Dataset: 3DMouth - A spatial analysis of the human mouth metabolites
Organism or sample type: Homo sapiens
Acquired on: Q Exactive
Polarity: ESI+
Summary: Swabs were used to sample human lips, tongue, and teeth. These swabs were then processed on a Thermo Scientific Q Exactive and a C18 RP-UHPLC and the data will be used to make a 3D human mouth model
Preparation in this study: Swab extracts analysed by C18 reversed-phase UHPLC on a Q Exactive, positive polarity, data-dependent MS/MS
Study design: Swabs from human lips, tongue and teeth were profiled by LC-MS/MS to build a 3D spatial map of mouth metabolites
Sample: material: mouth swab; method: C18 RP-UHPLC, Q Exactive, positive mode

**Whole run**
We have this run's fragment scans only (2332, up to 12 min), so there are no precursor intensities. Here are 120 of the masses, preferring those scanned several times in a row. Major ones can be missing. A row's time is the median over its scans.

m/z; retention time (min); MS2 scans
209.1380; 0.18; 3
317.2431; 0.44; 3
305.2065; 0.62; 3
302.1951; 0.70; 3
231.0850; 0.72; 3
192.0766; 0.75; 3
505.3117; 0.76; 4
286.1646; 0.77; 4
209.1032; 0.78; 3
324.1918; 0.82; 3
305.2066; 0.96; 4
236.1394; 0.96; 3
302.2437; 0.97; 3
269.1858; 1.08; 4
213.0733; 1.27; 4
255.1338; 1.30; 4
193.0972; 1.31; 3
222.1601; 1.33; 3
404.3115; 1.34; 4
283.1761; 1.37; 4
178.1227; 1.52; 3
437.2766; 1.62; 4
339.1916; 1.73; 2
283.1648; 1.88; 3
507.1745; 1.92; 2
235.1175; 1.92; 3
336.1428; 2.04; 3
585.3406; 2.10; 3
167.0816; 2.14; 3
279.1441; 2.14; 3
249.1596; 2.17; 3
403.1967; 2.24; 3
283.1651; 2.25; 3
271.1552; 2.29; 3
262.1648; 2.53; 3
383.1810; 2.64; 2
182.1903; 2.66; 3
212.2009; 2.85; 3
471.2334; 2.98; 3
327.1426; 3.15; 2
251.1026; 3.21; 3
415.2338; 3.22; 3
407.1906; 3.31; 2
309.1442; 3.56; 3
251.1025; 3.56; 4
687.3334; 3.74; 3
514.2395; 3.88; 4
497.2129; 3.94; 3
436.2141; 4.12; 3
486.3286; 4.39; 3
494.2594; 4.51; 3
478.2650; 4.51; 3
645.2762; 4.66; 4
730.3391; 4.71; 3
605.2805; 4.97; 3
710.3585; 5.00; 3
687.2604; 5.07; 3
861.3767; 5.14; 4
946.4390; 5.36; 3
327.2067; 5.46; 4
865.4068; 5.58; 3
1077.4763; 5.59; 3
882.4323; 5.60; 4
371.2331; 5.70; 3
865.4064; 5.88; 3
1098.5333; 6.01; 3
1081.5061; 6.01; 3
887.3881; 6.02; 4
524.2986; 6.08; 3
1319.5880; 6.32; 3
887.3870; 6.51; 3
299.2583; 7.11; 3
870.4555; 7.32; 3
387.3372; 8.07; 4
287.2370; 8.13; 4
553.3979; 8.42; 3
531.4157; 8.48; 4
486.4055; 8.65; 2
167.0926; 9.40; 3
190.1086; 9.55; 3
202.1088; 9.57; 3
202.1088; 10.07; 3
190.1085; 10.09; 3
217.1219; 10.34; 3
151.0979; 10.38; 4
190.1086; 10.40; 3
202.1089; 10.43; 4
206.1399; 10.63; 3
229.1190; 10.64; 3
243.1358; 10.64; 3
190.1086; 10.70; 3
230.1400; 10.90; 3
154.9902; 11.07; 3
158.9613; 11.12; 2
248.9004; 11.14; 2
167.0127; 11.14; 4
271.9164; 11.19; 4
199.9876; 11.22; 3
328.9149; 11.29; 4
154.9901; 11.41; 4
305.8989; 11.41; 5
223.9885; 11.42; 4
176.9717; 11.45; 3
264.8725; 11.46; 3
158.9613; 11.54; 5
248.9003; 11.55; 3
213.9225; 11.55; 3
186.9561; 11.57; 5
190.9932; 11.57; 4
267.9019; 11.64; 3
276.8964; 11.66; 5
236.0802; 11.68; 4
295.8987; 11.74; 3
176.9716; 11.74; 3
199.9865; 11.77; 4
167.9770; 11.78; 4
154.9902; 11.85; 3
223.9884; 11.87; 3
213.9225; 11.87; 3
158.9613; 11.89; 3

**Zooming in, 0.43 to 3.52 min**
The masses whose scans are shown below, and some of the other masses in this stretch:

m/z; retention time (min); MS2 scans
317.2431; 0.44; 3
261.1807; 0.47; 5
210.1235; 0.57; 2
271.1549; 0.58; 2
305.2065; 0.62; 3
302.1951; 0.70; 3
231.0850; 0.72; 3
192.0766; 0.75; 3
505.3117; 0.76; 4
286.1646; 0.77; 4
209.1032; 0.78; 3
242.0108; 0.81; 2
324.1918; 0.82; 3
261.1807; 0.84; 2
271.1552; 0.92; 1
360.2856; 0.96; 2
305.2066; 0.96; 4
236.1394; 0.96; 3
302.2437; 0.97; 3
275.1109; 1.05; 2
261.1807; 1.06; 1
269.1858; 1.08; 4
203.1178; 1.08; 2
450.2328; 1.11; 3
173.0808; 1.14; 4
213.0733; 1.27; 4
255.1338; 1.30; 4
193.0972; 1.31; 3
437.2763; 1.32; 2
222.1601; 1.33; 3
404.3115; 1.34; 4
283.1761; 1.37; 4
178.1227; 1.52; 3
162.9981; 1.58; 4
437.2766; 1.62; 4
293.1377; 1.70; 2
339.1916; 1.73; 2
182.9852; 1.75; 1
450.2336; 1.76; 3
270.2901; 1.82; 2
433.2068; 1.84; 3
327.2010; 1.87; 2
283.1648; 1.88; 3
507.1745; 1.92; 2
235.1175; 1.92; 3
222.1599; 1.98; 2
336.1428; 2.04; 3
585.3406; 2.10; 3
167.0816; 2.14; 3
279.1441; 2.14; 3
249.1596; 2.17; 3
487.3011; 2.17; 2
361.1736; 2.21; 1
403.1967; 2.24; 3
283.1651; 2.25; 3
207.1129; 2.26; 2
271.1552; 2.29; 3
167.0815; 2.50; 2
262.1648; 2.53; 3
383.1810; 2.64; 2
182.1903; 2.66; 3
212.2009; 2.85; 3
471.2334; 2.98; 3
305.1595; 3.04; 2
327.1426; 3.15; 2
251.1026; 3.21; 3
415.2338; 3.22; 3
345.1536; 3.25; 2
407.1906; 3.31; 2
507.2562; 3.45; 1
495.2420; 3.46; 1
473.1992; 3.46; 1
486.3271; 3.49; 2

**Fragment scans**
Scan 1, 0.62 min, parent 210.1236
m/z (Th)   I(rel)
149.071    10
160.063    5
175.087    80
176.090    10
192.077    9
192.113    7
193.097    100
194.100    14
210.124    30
Ion C10H16N3O2+, likely [M+H]+ of C10H15N3O2; structure open. (p = 0.99). Likely class: Benzene and substituted derivatives.
Peak formulas, by exact mass:
- 149.071 C8H9N2O+
- 175.087 C10H11N2O+
- 192.113 C10H14N3O+
- 193.097 C10H13N2O2+
- 210.124 C10H16N3O2+ (precursor)

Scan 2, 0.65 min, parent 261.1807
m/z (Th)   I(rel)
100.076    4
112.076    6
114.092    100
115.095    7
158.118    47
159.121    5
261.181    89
Ion C12H25N2O4+, likely [M+H]+ of C12H24N2O4; structure open. (p = 0.97).
Peak formulas, by exact mass:
- 100.076 C5H10NO+
- 112.076 C6H10NO+
- 114.092 C6H12NO+
- 158.118 C8H16NO2+
- 261.181 C12H25N2O4+ (precursor)
Chance of each structure for C12H24N2O4 [M+H]+:
- [O-][N+]1(CCOCCN2CCOCC2)CCOCC1 (in silico) 0.12
- other 0.88

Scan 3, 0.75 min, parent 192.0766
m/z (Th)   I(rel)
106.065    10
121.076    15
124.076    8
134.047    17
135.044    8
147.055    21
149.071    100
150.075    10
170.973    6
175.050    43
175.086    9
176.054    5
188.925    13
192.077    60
The ion is C9H10N3O2+. (p = 1.00).
Peak formulas, by exact mass:
- 106.065 C7H8N+
- 121.076 C7H9N2+
- 124.076 C7H10NO+
- 134.047 C7H6N2O+•
- 135.044 C8H7O2+
- 147.055 C8H7N2O+
- 149.071 C8H9N2O+
- 175.050 C9H7N2O2+
- 192.077 C9H10N3O2+ (precursor)

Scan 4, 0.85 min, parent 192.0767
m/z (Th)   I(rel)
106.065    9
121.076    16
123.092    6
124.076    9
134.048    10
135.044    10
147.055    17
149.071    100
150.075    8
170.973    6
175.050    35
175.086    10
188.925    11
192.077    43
Ion C9H10N3O2+, likely [M+H]+ of C9H9N3O2; structure open. (p = 0.91).
Peak formulas, by exact mass:
- 106.065 C7H8N+
- 121.076 C7H9N2+
- 124.076 C7H10NO+
- 134.048 C7H6N2O+•
- 135.044 C8H7O2+
- 147.055 C8H7N2O+
- 149.071 C8H9N2O+
- 175.050 C9H7N2O2+
- 192.077 C9H10N3O2+ (precursor)

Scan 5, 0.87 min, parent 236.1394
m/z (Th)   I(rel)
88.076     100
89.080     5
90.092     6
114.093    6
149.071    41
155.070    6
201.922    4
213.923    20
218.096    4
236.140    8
Ion C12H18N3O2+, likely [M+H]+ of C12H17N3O2; structure open. (p = 0.95).
Peak formulas, by exact mass:
- 88.076 C4H10NO+
- 90.092 C4H12NO+
- 149.071 C8H9N2O+
- 236.140 C12H18N3O2+ (precursor)
Chance of each structure for C12H17N3O2 [M+H]+:
- N-(3-amino-4-methylphenyl)morpholine-4-carboxamide, Cc1ccc(NC(=O)N2CCOCC2)cc1N 0.23
- N-(5-amino-2-methylphenyl)morpholine-4-carboxamide, Cc1ccc(N)cc1NC(=O)N1CCOCC1 0.05
- other 0.72

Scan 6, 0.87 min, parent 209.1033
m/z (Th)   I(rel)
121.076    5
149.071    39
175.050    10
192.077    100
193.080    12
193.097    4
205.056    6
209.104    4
Appears at about the same time as scan 4, and together they fit one molecule, C9H9N3O2, as [M+H]+ there and [M+NH4]+ here. The ion is then C9H13N4O2+.
Peak formulas, by exact mass:
- 121.076 C7H9N2+
- 149.071 C8H9N2O+
- 192.077 C9H10N3O2+
- 209.104 C9H13N4O2+ (precursor)
Chance of each structure:
- [3-(carbamoylamino)-4-methylphenyl]urea, Cc1ccc(NC(N)=O)cc1NC(N)=O as [M+H]+ 0.19
- [3-(carbamoylamino)-2-methylphenyl]urea, Cc1c(NC(N)=O)cccc1NC(N)=O as [M+H]+ 0.06
- (3-isocyanato-4-methylphenyl)urea, Cc1ccc(NC(N)=O)cc1N=C=O as [M+NH4]+ 0.05
- other 0.70

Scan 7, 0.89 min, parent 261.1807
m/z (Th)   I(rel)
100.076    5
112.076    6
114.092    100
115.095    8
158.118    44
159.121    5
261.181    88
Ion C12H25N2O4+, likely [M+H]+ of C12H24N2O4; structure open. (p = 0.97).
Peak formulas, by exact mass:
- 100.076 C5H10NO+
- 112.076 C6H10NO+
- 114.092 C6H12NO+
- 158.118 C8H16NO2+
- 261.181 C12H25N2O4+ (precursor)
Chance of each structure for C12H24N2O4 [M+H]+:
- [O-][N+]1(CCOCCN2CCOCC2)CCOCC1 (in silico) 0.12
- other 0.88

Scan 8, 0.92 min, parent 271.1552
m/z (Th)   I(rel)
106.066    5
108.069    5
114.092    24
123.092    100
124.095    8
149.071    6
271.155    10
Tentative composition C15H19N4O+. (p = 0.70).
Peak formulas, by exact mass:
- 106.066 C7H8N+
- 114.092 C6H12NO+
- 123.092 C7H11N2+
- 149.071 C8H9N2O+
- 271.155 C15H19N4O+ (precursor)
Chance of each structure for C15H18N4O [M+H]+:
- 1,3-bis(5-amino-2-methylphenyl)urea, Cc1ccc(N)cc1NC(=O)Nc1cc(N)ccc1C 0.45
- 1,3-bis(3-amino-4-methylphenyl)urea, Cc1ccc(NC(=O)Nc2ccc(C)c(N)c2)cc1N 0.05
- 1,3-bis(3-amino-2-methylphenyl)urea, Cc1c(N)cccc1NC(=O)Nc1cccc(N)c1C 0.03
- other 0.47

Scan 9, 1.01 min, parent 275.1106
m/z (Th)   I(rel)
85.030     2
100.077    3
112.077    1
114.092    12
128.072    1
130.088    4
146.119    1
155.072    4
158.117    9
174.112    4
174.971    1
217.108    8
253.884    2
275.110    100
Likely inorganic or metal-containing ion. A better scan would help confirm this. (p = 0.76)

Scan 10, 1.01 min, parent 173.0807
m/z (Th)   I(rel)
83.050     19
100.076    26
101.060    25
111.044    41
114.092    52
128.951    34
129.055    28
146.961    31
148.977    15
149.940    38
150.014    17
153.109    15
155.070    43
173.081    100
Tentative composition C8H13O4+. Much of the strong signal is not assigned to this ion.

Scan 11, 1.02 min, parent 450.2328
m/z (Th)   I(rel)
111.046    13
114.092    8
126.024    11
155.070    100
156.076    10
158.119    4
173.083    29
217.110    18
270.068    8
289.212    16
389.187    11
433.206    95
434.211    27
The ion is C20H36NO10+. (p = 0.99). Likely class: Carboxylic acids and derivatives.
Peak formulas, by exact mass:
- 111.046 C6H7O2+
- 158.119 C8H16NO2+
- 217.110 C13H15NO2+•
- 433.206 C20H33O10+

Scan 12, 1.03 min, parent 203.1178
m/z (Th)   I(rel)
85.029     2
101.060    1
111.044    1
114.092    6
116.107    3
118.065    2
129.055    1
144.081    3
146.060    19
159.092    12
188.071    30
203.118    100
The ion is C12H15N2O+. A better scan would help confirm this. (p = 0.93).
Peak formulas, by exact mass:
- 114.092 C6H12NO+
- 118.065 C8H8N+
- 144.081 C10H10N+
- 146.060 C9H8NO+
- 159.092 C10H11N2+
- 203.118 C12H15N2O+ (precursor)

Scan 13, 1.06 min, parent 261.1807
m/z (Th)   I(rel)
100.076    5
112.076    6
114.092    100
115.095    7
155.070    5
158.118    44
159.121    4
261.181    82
Ion C12H25N2O4+, likely [M+H]+ of C12H24N2O4; structure open. (p = 0.97).
Peak formulas, by exact mass:
- 100.076 C5H10NO+
- 112.076 C6H10NO+
- 114.092 C6H12NO+
- 158.118 C8H16NO2+
- 261.181 C12H25N2O4+ (precursor)
Chance of each structure for C12H24N2O4 [M+H]+:
- [O-][N+]1(CCOCCN2CCOCC2)CCOCC1 (in silico) 0.12
- other 0.88

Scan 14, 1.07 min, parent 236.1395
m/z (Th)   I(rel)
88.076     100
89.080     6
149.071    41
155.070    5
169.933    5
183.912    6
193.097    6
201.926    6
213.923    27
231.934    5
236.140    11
Ion C12H18N3O2+, likely [M+H]+ of C12H17N3O2; structure open. (p = 0.96).
Peak formulas, by exact mass:
- 88.076 C4H10NO+
- 149.071 C8H9N2O+
- 193.097 C10H13N2O2+
- 236.140 C12H18N3O2+ (precursor)
Chance of each structure for C12H17N3O2 [M+H]+:
- N-(3-amino-4-methylphenyl)morpholine-4-carboxamide, Cc1ccc(NC(=O)N2CCOCC2)cc1N 0.23
- N-(5-amino-2-methylphenyl)morpholine-4-carboxamide, Cc1ccc(N)cc1NC(=O)N1CCOCC1 0.05
- other 0.72

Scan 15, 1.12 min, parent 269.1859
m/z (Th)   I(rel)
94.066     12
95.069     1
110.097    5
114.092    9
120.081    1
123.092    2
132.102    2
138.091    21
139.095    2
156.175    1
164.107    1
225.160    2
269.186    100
The ion is C14H25N2O3+. (p = 0.96).
Peak formulas, by exact mass:
- 94.066 C6H8N+
- 110.097 C7H12N+
- 114.092 C6H12NO+
- 120.081 C8H10N+
- 123.092 C7H11N2+
- 132.102 C6H14NO2+
- 138.091 C8H12NO+
- 156.175 C10H22N+
- 164.107 C10H14NO+
- 225.160 C12H21N2O2+
- 269.186 C14H25N2O3+ (precursor)

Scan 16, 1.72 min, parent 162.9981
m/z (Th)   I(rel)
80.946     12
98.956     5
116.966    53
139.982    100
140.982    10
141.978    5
Likely inorganic or metal-containing ion. (p = 0.80)

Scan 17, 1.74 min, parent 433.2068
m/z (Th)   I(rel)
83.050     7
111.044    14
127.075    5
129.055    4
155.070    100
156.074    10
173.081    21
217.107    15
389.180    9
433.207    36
Tentatively 1,4,7,14,17,20-hexaoxacyclohexacosane-8,13,21,26-tetrone, O=C1CCCCC(=O)OCCOCCOC(=O)CCCCC(=O)OCCOCCO1 (C20H32O10, [M+H]+). (p = 0.67). Likely class: Carboxylic acids and derivatives.
Peak formulas, by exact mass:
- 83.050 C5H7O+
- 111.044 C6H7O2+
- 127.075 C7H11O2+
- 129.055 C6H9O3+
- 217.107 C10H17O5+
- 389.180 C18H29O9+
- 433.207 C20H33O10+ (precursor)
Chance of each structure for C20H32O10 [M+H]+:
- 1,4,7,14,17,20-hexaoxacyclohexacosane-8,13,21,26-tetrone, O=C1CCCCC(=O)OCCOCCOC(=O)CCCCC(=O)OCCOCCO1 0.67
- other 0.33

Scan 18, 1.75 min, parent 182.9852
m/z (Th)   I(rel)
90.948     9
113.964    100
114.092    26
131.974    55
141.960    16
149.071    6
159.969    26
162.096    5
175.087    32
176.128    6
Likely inorganic or metal-containing ion. (p = 0.80)

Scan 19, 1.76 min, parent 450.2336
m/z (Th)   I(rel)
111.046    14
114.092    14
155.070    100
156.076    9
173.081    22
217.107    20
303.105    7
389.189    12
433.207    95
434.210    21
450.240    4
Likely 1,4,7,14,17,20-hexaoxacyclohexacosane-8,13,21,26-tetrone, O=C1CCCCC(=O)OCCOCCOC(=O)CCCCC(=O)OCCOCCO1 (C20H32O10, [M+NH4]+). (p = 0.72). Likely class: Carboxylic acids and derivatives.
Peak formulas, by exact mass:
- 111.046 C6H7O2+
- 217.107 C10H17O5+
- 433.207 C20H33O10+
- 450.240 C20H36NO10+ (precursor)
Chance of each structure for C20H32O10 [M+NH4]+:
- 1,4,7,14,17,20-hexaoxacyclohexacosane-8,13,21,26-tetrone, O=C1CCCCC(=O)OCCOCCOC(=O)CCCCC(=O)OCCOCCO1 0.72
- other 0.28

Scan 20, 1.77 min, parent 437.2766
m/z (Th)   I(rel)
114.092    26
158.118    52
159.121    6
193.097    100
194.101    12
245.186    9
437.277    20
Tentative composition C22H37N4O5+. (p = 0.61).
Peak formulas, by exact mass:
- 114.092 C6H12NO+
- 158.118 C8H16NO2+
- 193.097 C10H13N2O2+
- 245.186 C12H25N2O3+
- 437.277 C22H37N4O5+ (precursor)

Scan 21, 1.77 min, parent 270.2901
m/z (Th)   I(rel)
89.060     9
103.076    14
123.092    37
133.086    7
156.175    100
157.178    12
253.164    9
Tentative composition C16H36N3+. (p = 0.61).
Peak formulas, by exact mass:
- 156.175 C10H22N+

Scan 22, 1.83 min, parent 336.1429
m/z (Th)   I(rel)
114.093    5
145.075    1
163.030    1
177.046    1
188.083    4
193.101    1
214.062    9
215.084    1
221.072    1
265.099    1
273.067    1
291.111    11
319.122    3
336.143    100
Tentative composition C16H19N5NaO2+. A better scan would help confirm this. (p = 0.71).
Peak formulas, by exact mass:
- 114.093 C6H12NO+
- 188.083 C10H10N3O+
- 221.072 C14H9N2O+
- 336.143 C16H19N5NaO2+ (precursor)

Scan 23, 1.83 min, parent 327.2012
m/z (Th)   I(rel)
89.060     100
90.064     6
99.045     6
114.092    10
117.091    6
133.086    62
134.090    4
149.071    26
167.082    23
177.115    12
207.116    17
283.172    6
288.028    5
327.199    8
Likely heptaethylene glycol, OCCOCCOCCOCCOCCOCCOCCO (C14H30O8, [M+H]+). (p = 0.78). Likely class: Organooxygen compounds. A better scan would help confirm this.
Peak formulas, by exact mass:
- 89.060 C4H9O2+ (*CCOCCO)
- 99.045 C5H7O2+
- 117.091 C6H13O2+
- 133.086 C6H13O3+ (*CCOCCOCCO)
- 327.199 C14H31O8+ (precursor)
Chance of each structure for C14H30O8 [M+H]+:
- heptaethylene glycol, OCCOCCOCCOCCOCCOCCOCCO 0.78
- other 0.22

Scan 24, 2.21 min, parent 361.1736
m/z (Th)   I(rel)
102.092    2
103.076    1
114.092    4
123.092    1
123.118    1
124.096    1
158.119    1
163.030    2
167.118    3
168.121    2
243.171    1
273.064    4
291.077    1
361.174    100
Ion C17H26N2NaO5+, likely [M+Na]+ of C17H26N2O5; structure open. Another ion of the same compound would help confirm this. (p = 0.75).
Peak formulas, by exact mass:
- 102.092 C5H12NO+
- 103.076 C5H11O2+
- 114.092 C6H12NO+
- 123.092 C7H11N2+
- 123.118 C9H15+
- 158.119 C8H16NO2+
- 167.118 C9H15N2O+
- 361.174 C17H26N2NaO5+ (precursor)

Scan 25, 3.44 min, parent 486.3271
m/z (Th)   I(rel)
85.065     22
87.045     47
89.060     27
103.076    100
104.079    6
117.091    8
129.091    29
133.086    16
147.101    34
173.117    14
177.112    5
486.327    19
Tentatively C=CCOCCOCCOCCOCCOCCOCCOCCOCCOCCOC (C22H44O10, [M+NH4]+). (p = 0.61). Likely class: Organooxygen compounds.
Peak formulas, by exact mass:
- 85.065 C5H9O+
- 87.045 C4H7O2+
- 89.060 C4H9O2+
- 103.076 C5H11O2+
- 117.091 C6H13O2+
- 129.091 C7H13O2+
- 133.086 C6H13O3+
- 147.101 C7H15O3+
- 173.117 C9H17O3+
- 177.112 C8H17O4+
- 486.327 C22H48NO10+ (precursor)
Chance of each structure for C22H44O10 [M+NH4]+:
- C=CCOCCOCCOCCOCCOCCOCCOCCOCCOCCOC 0.61
- other 0.39

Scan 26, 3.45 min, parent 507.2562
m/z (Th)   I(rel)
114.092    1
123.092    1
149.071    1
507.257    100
Comes out with scan 25, and together they fit one molecule, C22H44O10, as [M+NH4]+ there and [M+K]+ here. The ion is then C22H44KO10+.

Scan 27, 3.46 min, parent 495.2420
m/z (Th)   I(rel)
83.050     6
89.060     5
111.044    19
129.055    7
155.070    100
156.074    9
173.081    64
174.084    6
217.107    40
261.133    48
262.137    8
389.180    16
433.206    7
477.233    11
Tentative composition C22H39O12+. Another ion of the same compound would help confirm this. (p = 0.53).
Peak formulas, by exact mass:
- 83.050 C5H7O+
- 89.060 C4H9O2+
- 111.044 C6H7O2+
- 129.055 C6H9O3+
- 217.107 C10H17O5+
- 261.133 C12H21O6+
- 389.180 C18H29O9+
- 433.206 C20H33O10+
- 477.233 C22H37O11+

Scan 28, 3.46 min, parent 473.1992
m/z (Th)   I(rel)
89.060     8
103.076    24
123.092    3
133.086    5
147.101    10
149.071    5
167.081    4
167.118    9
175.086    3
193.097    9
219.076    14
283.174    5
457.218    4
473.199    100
The ion is C20H34NaO11+. Another ion of the same compound would help confirm this.

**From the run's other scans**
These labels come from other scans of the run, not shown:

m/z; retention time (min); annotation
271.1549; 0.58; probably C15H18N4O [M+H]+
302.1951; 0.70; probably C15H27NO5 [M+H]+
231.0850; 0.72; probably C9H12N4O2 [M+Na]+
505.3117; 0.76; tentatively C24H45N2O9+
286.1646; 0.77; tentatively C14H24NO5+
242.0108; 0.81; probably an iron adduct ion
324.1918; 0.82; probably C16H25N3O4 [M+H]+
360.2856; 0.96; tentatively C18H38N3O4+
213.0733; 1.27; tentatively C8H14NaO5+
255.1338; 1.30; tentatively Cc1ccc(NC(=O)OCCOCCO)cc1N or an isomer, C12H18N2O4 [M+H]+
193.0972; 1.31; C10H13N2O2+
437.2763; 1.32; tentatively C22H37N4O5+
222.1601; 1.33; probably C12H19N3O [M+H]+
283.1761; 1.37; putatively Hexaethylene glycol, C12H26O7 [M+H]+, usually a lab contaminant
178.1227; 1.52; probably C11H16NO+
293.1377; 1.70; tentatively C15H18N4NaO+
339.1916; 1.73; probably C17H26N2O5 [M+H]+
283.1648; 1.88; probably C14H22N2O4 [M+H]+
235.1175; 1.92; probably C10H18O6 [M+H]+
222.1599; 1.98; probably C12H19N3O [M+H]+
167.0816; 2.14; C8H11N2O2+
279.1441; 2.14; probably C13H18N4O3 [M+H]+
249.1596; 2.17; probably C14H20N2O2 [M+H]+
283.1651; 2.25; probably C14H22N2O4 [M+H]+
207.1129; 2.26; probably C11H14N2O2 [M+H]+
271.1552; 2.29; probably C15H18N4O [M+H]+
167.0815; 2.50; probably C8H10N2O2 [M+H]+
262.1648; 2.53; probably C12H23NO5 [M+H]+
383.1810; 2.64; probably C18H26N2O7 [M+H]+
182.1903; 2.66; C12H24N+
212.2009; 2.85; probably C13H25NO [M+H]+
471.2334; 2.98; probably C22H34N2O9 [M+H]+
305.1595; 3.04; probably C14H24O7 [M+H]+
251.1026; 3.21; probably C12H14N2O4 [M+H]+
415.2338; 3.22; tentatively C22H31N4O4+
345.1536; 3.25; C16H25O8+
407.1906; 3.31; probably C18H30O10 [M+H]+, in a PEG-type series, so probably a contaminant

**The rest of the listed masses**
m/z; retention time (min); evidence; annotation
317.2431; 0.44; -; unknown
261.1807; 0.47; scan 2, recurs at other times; probably C12H24N2O4 [M+H]+ (perhaps background, or a peak's tail)
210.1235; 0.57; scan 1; probably C10H15N3O2 [M+H]+
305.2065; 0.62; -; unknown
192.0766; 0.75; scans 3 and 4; probably C9H9N3O2 [M+H]+
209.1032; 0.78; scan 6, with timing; probably [M+NH4]+ of the molecule that gives 192.0766 (C9H9N3O2)
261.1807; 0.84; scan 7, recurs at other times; probably C12H24N2O4 [M+H]+ (perhaps background, or a peak's tail)
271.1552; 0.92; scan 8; tentatively C15H19N4O+
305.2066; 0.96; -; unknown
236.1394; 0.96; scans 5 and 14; probably C12H17N3O2 [M+H]+
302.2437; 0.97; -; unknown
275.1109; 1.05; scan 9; probably an inorganic or metal-containing ion
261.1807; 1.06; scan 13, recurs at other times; probably C12H24N2O4 [M+H]+ (perhaps background, or a peak's tail)
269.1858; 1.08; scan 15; C14H25N2O3+
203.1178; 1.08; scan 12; probably C12H15N2O+
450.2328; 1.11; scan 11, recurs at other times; C20H36NO10+ (perhaps background, or a peak's tail)
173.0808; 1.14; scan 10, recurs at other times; tentatively C8H13O4+ (the spectrum may be mixed) (perhaps background, or a peak's tail)
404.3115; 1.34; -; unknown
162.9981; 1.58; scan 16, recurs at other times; probably an inorganic or metal-containing ion (perhaps background, or a peak's tail)
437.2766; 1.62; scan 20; tentatively C22H37N4O5+
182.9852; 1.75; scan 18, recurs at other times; probably an inorganic or metal-containing ion (perhaps background, or a peak's tail)
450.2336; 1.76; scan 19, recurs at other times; likely 1,4,7,14,17,20-hexaoxacyclohexacosane-8,13,21,26-tetrone, C20H32O10 [M+NH4]+, usually a lab contaminant (perhaps background, or a peak's tail)
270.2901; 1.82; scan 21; tentatively C16H36N3+
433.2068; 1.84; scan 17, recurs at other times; tentatively 1,4,7,14,17,20-hexaoxacyclohexacosane-8,13,21,26-tetrone, C20H32O10 [M+H]+, usually a lab contaminant (perhaps background, or a peak's tail)
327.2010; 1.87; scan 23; likely heptaethylene glycol, C14H30O8 [M+H]+, usually a lab contaminant
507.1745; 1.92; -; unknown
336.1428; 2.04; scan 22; tentatively C16H19N5NaO2+
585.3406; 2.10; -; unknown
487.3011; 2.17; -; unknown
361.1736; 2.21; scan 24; probably C17H26N2O5 [M+Na]+
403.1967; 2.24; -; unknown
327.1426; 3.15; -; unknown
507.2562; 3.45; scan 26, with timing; probably [M+K]+ of the molecule that gives 486.3271 (tentatively C=CCOCCOCCOCCOCCOCCOCCOCCOCCOCCOC), usually a lab contaminant
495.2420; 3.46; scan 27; tentatively C22H39O12+, in a PEG-type series, so probably a contaminant
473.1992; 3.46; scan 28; probably C20H34NaO11+
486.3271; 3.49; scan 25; tentatively C=CCOCCOCCOCCOCCOCCOCCOCCOCCOCCOC, C22H44O10 [M+NH4]+, usually a lab contaminant

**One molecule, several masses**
- At 0.75 min, 2 masses probably come from one molecule, C9H9N3O2: 192.0766 [M+H]+ and 209.1032 [M+NH4]+.
- At 3.49 min, 2 masses probably come from one molecule, tentatively C=CCOCCOCCOCCOCCOCCOCCOCCOCCOCCOC (C22H44O10), usually a lab contaminant: 486.3271 [M+NH4]+ and 507.2562 [M+K]+.